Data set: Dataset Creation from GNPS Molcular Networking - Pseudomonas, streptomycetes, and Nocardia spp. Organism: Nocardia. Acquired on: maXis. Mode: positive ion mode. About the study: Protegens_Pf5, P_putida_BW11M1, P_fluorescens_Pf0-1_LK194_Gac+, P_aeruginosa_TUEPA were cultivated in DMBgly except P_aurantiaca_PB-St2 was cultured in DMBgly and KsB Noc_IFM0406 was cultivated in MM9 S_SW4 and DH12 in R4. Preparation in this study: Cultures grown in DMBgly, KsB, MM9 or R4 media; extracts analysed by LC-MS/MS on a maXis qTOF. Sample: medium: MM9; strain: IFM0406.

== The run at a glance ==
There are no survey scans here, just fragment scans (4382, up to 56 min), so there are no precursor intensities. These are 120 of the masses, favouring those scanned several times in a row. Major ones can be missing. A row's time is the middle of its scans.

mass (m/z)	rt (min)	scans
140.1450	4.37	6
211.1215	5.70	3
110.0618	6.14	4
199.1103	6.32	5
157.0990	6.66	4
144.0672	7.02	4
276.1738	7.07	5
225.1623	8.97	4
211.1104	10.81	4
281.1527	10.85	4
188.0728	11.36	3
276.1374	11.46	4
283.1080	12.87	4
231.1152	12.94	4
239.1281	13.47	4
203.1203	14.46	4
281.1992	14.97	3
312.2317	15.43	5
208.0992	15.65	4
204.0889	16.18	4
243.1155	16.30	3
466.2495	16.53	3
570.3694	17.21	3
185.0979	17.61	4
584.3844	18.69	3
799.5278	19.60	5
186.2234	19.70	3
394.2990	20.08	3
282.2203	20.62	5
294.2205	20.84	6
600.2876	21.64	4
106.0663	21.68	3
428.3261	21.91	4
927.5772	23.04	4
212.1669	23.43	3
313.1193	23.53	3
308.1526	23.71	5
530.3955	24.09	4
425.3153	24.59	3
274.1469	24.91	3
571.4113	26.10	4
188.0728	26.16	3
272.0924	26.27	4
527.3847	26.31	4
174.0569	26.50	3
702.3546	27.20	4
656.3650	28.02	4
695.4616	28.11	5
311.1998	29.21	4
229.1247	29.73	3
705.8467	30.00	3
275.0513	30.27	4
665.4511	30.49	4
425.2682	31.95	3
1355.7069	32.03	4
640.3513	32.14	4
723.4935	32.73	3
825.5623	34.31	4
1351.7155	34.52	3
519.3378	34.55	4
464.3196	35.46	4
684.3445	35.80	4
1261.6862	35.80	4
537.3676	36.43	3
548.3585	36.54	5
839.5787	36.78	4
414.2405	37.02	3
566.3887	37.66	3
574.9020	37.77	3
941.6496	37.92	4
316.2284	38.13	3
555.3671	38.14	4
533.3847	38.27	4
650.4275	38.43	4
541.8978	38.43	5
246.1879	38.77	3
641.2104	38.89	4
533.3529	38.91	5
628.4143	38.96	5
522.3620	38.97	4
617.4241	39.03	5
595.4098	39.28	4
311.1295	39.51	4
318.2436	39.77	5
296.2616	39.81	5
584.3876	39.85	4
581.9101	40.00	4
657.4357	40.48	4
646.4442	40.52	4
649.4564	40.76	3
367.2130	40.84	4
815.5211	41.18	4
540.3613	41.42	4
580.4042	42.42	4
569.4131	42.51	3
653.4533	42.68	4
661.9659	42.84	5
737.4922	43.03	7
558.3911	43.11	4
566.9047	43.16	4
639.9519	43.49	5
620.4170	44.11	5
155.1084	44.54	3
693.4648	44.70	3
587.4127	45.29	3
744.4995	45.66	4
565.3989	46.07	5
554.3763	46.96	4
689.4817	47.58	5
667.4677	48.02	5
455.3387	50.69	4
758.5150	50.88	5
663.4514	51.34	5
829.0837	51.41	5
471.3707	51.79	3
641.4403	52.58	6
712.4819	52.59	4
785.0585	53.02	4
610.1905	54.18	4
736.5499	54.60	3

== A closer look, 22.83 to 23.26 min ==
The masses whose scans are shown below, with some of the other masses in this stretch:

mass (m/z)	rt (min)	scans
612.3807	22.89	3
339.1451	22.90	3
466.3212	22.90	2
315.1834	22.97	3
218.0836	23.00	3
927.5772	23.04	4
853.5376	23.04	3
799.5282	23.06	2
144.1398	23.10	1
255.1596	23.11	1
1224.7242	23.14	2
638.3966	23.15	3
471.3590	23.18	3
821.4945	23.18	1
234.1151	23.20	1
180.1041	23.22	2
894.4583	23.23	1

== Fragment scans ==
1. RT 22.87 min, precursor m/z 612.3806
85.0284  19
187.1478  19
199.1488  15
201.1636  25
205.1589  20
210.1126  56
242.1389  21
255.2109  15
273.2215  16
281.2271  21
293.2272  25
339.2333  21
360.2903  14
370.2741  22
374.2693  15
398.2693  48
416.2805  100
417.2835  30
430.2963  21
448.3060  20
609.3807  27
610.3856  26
C32H54NO10+; most likely C32H53NO10 as [M+H]+. No structure assigned. (p = 0.86).
Peaks: m/z 85.0284 C4H5O2+ | m/z 187.1478 C14H19+ | m/z 199.1488 C15H19+ | m/z 201.1636 C15H21+ | m/z 205.1589 C14H21O+ | m/z 210.1126 C11H16NO3+ | m/z 242.1389 C12H20NO4+ | m/z 255.2109 C19H27+ | m/z 273.2215 C19H29O+ | m/z 281.2271 C21H29+ | m/z 293.2272 C22H29+ | m/z 360.2903 C23H38NO2+ | m/z 370.2741 C24H36NO2+ | m/z 374.2693 C23H36NO3+ | m/z 398.2693 C22H38O6+• | m/z 416.2805 C25H38NO4+ | m/z 430.2963 C26H40NO4+ | m/z 448.3060 C26H42NO5+

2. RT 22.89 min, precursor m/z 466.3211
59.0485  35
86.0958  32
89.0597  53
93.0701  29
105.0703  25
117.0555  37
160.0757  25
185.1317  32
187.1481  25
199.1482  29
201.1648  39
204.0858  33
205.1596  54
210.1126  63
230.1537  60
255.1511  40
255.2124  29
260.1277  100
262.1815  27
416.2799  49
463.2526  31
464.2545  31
Tentative composition C26H44NO6+. (p = 0.60).
Peaks: m/z 59.0485 C3H7O+ | m/z 86.0958 C5H12N+ | m/z 93.0701 C7H9+ | m/z 105.0703 C8H9+ | m/z 117.0555 C5H9O3+ | m/z 160.0757 C10H10NO+ | m/z 185.1317 C14H17+ | m/z 187.1481 C14H19+ | m/z 199.1482 C15H19+ | m/z 201.1648 C15H21+ | m/z 204.0858 C8H14NO5+ | m/z 205.1596 C14H21O+ | m/z 210.1126 C11H16NO3+ | m/z 230.1537 C15H20NO+ | m/z 255.2124 C19H27+ | m/z 262.1815 C16H24NO2+ | m/z 416.2799 C25H38NO4+

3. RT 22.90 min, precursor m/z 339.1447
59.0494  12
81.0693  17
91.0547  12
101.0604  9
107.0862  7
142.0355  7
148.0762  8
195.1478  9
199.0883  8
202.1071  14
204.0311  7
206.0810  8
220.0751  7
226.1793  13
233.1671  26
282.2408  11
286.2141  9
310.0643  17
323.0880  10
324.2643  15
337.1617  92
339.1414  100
Fragments with one fitting formula: 107.0862 C8H11+, 101.0604 C5H9O2+, 91.0547 C7H7+, 81.0693 C6H9+, 59.0494 C3H7O+.

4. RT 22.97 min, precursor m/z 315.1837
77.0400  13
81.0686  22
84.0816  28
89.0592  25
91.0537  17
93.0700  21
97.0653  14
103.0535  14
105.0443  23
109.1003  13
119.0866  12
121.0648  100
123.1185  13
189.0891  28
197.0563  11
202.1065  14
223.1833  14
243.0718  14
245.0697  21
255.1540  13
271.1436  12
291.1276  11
Fragments with one fitting formula: 119.0866 C9H11+, 105.0443 C6H5N2+, 93.0700 C7H9+, 91.0537 C7H7+, 89.0592 C4H9O2+, 84.0816 C5H10N+. Commonly read as 91.0537 (benzyl or tropylium), 89.0592 (polyethylene glycol unit), 84.0816 (lysine or pipecolate immonium), though other structures fit. Tentative formulas, best first: C17H23N4O2+ 0.12.

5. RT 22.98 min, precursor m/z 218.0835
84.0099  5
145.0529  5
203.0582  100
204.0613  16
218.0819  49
Tentative formulas, best first: C12H12NO3+ 0.86. If right, neutral C12H11NO3, [M+H]+.

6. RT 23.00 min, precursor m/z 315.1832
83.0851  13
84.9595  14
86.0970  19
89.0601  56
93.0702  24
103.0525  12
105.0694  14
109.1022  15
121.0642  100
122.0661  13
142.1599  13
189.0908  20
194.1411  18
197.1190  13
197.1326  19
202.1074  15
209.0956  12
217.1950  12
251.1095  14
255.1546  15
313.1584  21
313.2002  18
Fragments with one fitting formula: 142.1599 C9H20N+, 109.1022 C8H13+, 105.0694 C8H9+, 93.0702 C7H9+, 89.0601 C4H9O2+, 86.0970 C5H12N+, 83.0851 C6H11+. Commonly read as 89.0601 (polyethylene glycol unit), 86.0970 (leucine or isoleucine immonium), though other structures fit.

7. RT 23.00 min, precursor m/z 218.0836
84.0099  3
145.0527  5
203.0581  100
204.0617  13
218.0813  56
C12H12NO3+; most likely C12H11NO3 as [M+H]+. No structure assigned. (p = 0.99).
Peaks: m/z 203.0581 C11H9NO3+• | m/z 218.0813 C12H12NO3+ (precursor)

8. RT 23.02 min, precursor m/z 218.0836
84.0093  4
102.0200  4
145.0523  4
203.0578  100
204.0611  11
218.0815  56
C12H12NO3+; most likely C12H11NO3 as [M+H]+. No structure assigned. (p = 0.99).
Peaks: m/z 203.0578 C11H9NO3+• | m/z 218.0815 C12H12NO3+ (precursor)

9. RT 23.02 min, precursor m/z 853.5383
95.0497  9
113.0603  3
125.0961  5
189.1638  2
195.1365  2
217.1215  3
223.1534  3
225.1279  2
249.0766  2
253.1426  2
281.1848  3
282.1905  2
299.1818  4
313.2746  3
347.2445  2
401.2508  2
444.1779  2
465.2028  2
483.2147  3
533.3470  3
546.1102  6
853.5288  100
Fragments with one fitting formula: 113.0603 C6H9O2+, 95.0497 C6H7O+.

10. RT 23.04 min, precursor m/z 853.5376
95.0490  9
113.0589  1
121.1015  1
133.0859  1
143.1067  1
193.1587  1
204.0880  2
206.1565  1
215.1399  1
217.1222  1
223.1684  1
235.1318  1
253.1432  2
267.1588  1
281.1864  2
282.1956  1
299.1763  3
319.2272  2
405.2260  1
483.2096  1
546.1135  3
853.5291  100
Fragments with one fitting formula: 121.1015 C9H13+.

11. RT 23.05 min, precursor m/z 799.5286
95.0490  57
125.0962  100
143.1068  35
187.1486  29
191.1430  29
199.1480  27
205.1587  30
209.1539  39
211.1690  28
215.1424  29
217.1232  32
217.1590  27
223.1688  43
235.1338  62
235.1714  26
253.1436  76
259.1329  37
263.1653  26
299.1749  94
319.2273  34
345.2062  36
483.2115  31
Unassigned.

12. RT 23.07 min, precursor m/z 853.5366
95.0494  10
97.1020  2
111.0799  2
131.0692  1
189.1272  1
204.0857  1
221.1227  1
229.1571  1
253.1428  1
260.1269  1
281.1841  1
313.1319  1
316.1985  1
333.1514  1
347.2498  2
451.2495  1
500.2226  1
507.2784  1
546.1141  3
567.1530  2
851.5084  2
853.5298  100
Fragments with one fitting formula: 97.1020 C7H13+.

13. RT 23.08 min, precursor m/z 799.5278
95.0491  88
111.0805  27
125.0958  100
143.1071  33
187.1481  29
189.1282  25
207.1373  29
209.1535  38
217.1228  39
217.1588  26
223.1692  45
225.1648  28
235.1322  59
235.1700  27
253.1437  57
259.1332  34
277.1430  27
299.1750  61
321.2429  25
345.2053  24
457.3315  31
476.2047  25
Not annotated.

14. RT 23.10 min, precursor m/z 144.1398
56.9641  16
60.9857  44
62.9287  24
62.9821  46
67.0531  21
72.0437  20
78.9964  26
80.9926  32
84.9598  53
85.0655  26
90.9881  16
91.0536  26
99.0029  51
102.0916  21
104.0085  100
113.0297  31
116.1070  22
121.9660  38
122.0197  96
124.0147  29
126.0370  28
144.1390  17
Tentative composition C8H18NO+. Much of the strong signal is not assigned to this ion.

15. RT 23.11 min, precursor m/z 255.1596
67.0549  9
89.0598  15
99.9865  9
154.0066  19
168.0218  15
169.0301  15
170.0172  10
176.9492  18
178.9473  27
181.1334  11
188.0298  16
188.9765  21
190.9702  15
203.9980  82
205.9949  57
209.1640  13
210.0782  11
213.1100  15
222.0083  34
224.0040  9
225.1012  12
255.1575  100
Losses from the precursor: C3H6 to 213.1100. Fragments with one fitting formula: 89.0598 C4H9O2+, 67.0549 C5H7+. Commonly read as 89.0598 (polyethylene glycol unit), though other structures fit.

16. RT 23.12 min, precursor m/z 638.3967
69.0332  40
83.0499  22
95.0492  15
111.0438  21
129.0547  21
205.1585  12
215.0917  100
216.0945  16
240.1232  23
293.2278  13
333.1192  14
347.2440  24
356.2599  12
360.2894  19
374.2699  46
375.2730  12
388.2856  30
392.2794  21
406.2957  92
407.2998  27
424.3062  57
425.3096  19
Fragments with one fitting formula: 83.0499 C5H7O+. Tentative formulas, best first: C34H56NO10+ 0.22.

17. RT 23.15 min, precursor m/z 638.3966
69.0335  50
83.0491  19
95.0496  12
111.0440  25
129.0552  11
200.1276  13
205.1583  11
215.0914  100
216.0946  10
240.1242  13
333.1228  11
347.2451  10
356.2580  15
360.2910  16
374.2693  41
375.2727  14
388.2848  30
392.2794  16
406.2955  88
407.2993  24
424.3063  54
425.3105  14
Fragments with one fitting formula: 129.0552 C6H9O3+. Tentative formulas, best first: C34H56NO10+ 0.22.

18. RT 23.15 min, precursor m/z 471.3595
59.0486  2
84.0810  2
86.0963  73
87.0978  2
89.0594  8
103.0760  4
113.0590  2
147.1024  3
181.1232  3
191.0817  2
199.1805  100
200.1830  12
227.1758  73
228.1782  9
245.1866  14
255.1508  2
Composition C24H47N4O5+; not identified further. (p = 1.00).
Peaks: m/z 86.0963 C5H12N+ | m/z 103.0760 C5H11O2+ | m/z 199.1805 C11H23N2O+ | m/z 227.1758 C12H23N2O2+ | m/z 245.1866 C12H25N2O3+

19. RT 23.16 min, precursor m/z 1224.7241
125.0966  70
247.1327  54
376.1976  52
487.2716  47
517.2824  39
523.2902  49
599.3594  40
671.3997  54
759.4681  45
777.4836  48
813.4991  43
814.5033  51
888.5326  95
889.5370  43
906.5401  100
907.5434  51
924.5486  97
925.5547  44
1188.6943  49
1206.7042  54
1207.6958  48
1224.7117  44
Losses from the precursor: H2O to 1206.7042, 2 H2O to 1188.6943. Fragments with one fitting formula: 125.0966 C8H13O+.

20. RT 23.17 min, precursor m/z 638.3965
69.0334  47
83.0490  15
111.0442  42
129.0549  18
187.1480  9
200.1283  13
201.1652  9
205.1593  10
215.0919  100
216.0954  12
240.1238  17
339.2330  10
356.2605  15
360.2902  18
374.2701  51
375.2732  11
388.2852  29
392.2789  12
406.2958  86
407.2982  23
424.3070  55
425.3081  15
Tentative formulas, best first: C34H56NO10+ 0.24.

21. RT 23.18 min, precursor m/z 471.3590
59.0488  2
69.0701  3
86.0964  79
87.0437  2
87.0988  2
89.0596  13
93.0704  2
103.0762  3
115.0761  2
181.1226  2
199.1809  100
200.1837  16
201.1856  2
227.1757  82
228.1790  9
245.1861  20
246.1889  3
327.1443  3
Composition C24H47N4O5+; not identified further. (p = 1.00).
Peaks: m/z 86.0964 C5H12N+ | m/z 199.1809 C11H23N2O+ | m/z 227.1757 C12H23N2O2+ | m/z 245.1861 C12H25N2O3+

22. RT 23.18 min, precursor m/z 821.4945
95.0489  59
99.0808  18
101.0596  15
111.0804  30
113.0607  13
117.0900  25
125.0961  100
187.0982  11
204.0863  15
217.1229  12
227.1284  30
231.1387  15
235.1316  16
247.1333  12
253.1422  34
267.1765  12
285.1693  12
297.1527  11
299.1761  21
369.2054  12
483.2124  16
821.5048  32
Fragments with one fitting formula: 113.0607 C6H9O2+.

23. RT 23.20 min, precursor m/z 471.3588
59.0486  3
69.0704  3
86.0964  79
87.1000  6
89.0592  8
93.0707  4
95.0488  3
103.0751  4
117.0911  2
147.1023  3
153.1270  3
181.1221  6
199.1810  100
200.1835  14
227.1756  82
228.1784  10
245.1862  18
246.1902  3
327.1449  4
C24H47N4O5+; most likely C24H46N4O5 as [M+H]+. No structure assigned. (p = 0.95).
Peaks: m/z 86.0964 C5H12N+ | m/z 103.0751 C5H11O2+ | m/z 181.1221 C11H17O2+ | m/z 199.1810 C11H23N2O+ | m/z 227.1756 C12H23N2O2+ | m/z 245.1862 C12H25N2O3+

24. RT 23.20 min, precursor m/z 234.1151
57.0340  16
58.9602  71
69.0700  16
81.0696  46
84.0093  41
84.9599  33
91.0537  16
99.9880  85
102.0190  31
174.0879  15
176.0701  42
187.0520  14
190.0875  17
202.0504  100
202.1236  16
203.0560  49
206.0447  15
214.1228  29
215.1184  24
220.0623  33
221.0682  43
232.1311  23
Tentative composition C13H16NO3+. Much of the strong signal is not assigned to this ion.

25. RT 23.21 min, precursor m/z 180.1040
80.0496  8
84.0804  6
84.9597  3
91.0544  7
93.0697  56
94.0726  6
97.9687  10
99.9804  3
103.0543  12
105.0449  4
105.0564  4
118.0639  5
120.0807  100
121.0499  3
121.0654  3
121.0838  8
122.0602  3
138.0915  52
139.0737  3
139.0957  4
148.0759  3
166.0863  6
C10H14NO2+; most likely C10H13NO2 as [M+H]+. No structure assigned. (p = 0.90).
Peaks: m/z 80.0496 C5H6N+ | m/z 84.0804 C5H10N+ (loss of C5H4O2) | m/z 91.0544 C7H7+ (loss of C3H7NO2) | m/z 93.0697 C7H9+ (loss of C3H5NO2) | m/z 103.0543 C8H7+ (loss of C2H7NO2) | m/z 120.0807 C8H10N+ (loss of C2H4O2) | m/z 138.0915 C8H12NO+ (loss of C2H2O) | m/z 166.0863 C9H12NO2+ (loss of CH2)

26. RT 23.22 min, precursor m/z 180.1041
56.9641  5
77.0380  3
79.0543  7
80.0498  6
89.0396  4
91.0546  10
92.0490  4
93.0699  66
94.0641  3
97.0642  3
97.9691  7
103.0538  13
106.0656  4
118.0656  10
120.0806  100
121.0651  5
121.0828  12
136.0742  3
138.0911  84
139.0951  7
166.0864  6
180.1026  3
C10H14NO2+; most likely C10H13NO2 as [M+H]+. No structure assigned. (p = 0.84).
Peaks: m/z 79.0543 C6H7+ | m/z 80.0498 C5H6N+ | m/z 89.0396 C7H5+ (loss of C3H9NO2) | m/z 91.0546 C7H7+ (loss of C3H7NO2) | m/z 93.0699 C7H9+ (loss of C3H5NO2) | m/z 103.0538 C8H7+ (loss of C2H7NO2) | m/z 118.0656 C8H8N+ (loss of C2H6O2) | m/z 120.0806 C8H10N+ (loss of C2H4O2) | m/z 121.0651 C8H9O+ (loss of C2H5NO) | m/z 138.0911 C8H12NO+ (loss of C2H2O) | m/z 166.0864 C9H12NO2+ (loss of CH2) | m/z 180.1026 C10H14NO2+ (precursor)

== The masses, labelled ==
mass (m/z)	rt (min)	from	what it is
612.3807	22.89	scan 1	probably C32H53NO10 [M+H]+
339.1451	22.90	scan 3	unknown
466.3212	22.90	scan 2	tentatively C26H44NO6+
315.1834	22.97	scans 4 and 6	unknown
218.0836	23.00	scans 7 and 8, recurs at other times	probably C12H11NO3 [M+H]+ (perhaps background, or a peak's tail)
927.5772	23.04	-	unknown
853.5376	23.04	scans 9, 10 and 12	unknown
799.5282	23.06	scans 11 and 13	unknown
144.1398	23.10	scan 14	tentatively C8H18NO+ (the spectrum may be mixed)
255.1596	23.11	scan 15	unknown
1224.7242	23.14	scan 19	unknown
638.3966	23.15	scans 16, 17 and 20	unknown
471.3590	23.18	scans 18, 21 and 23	probably C24H46N4O5 [M+H]+
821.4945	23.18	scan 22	unknown
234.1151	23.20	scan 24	tentatively C13H16NO3+ (the spectrum may be mixed)
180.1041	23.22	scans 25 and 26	probably C10H13NO2 [M+H]+
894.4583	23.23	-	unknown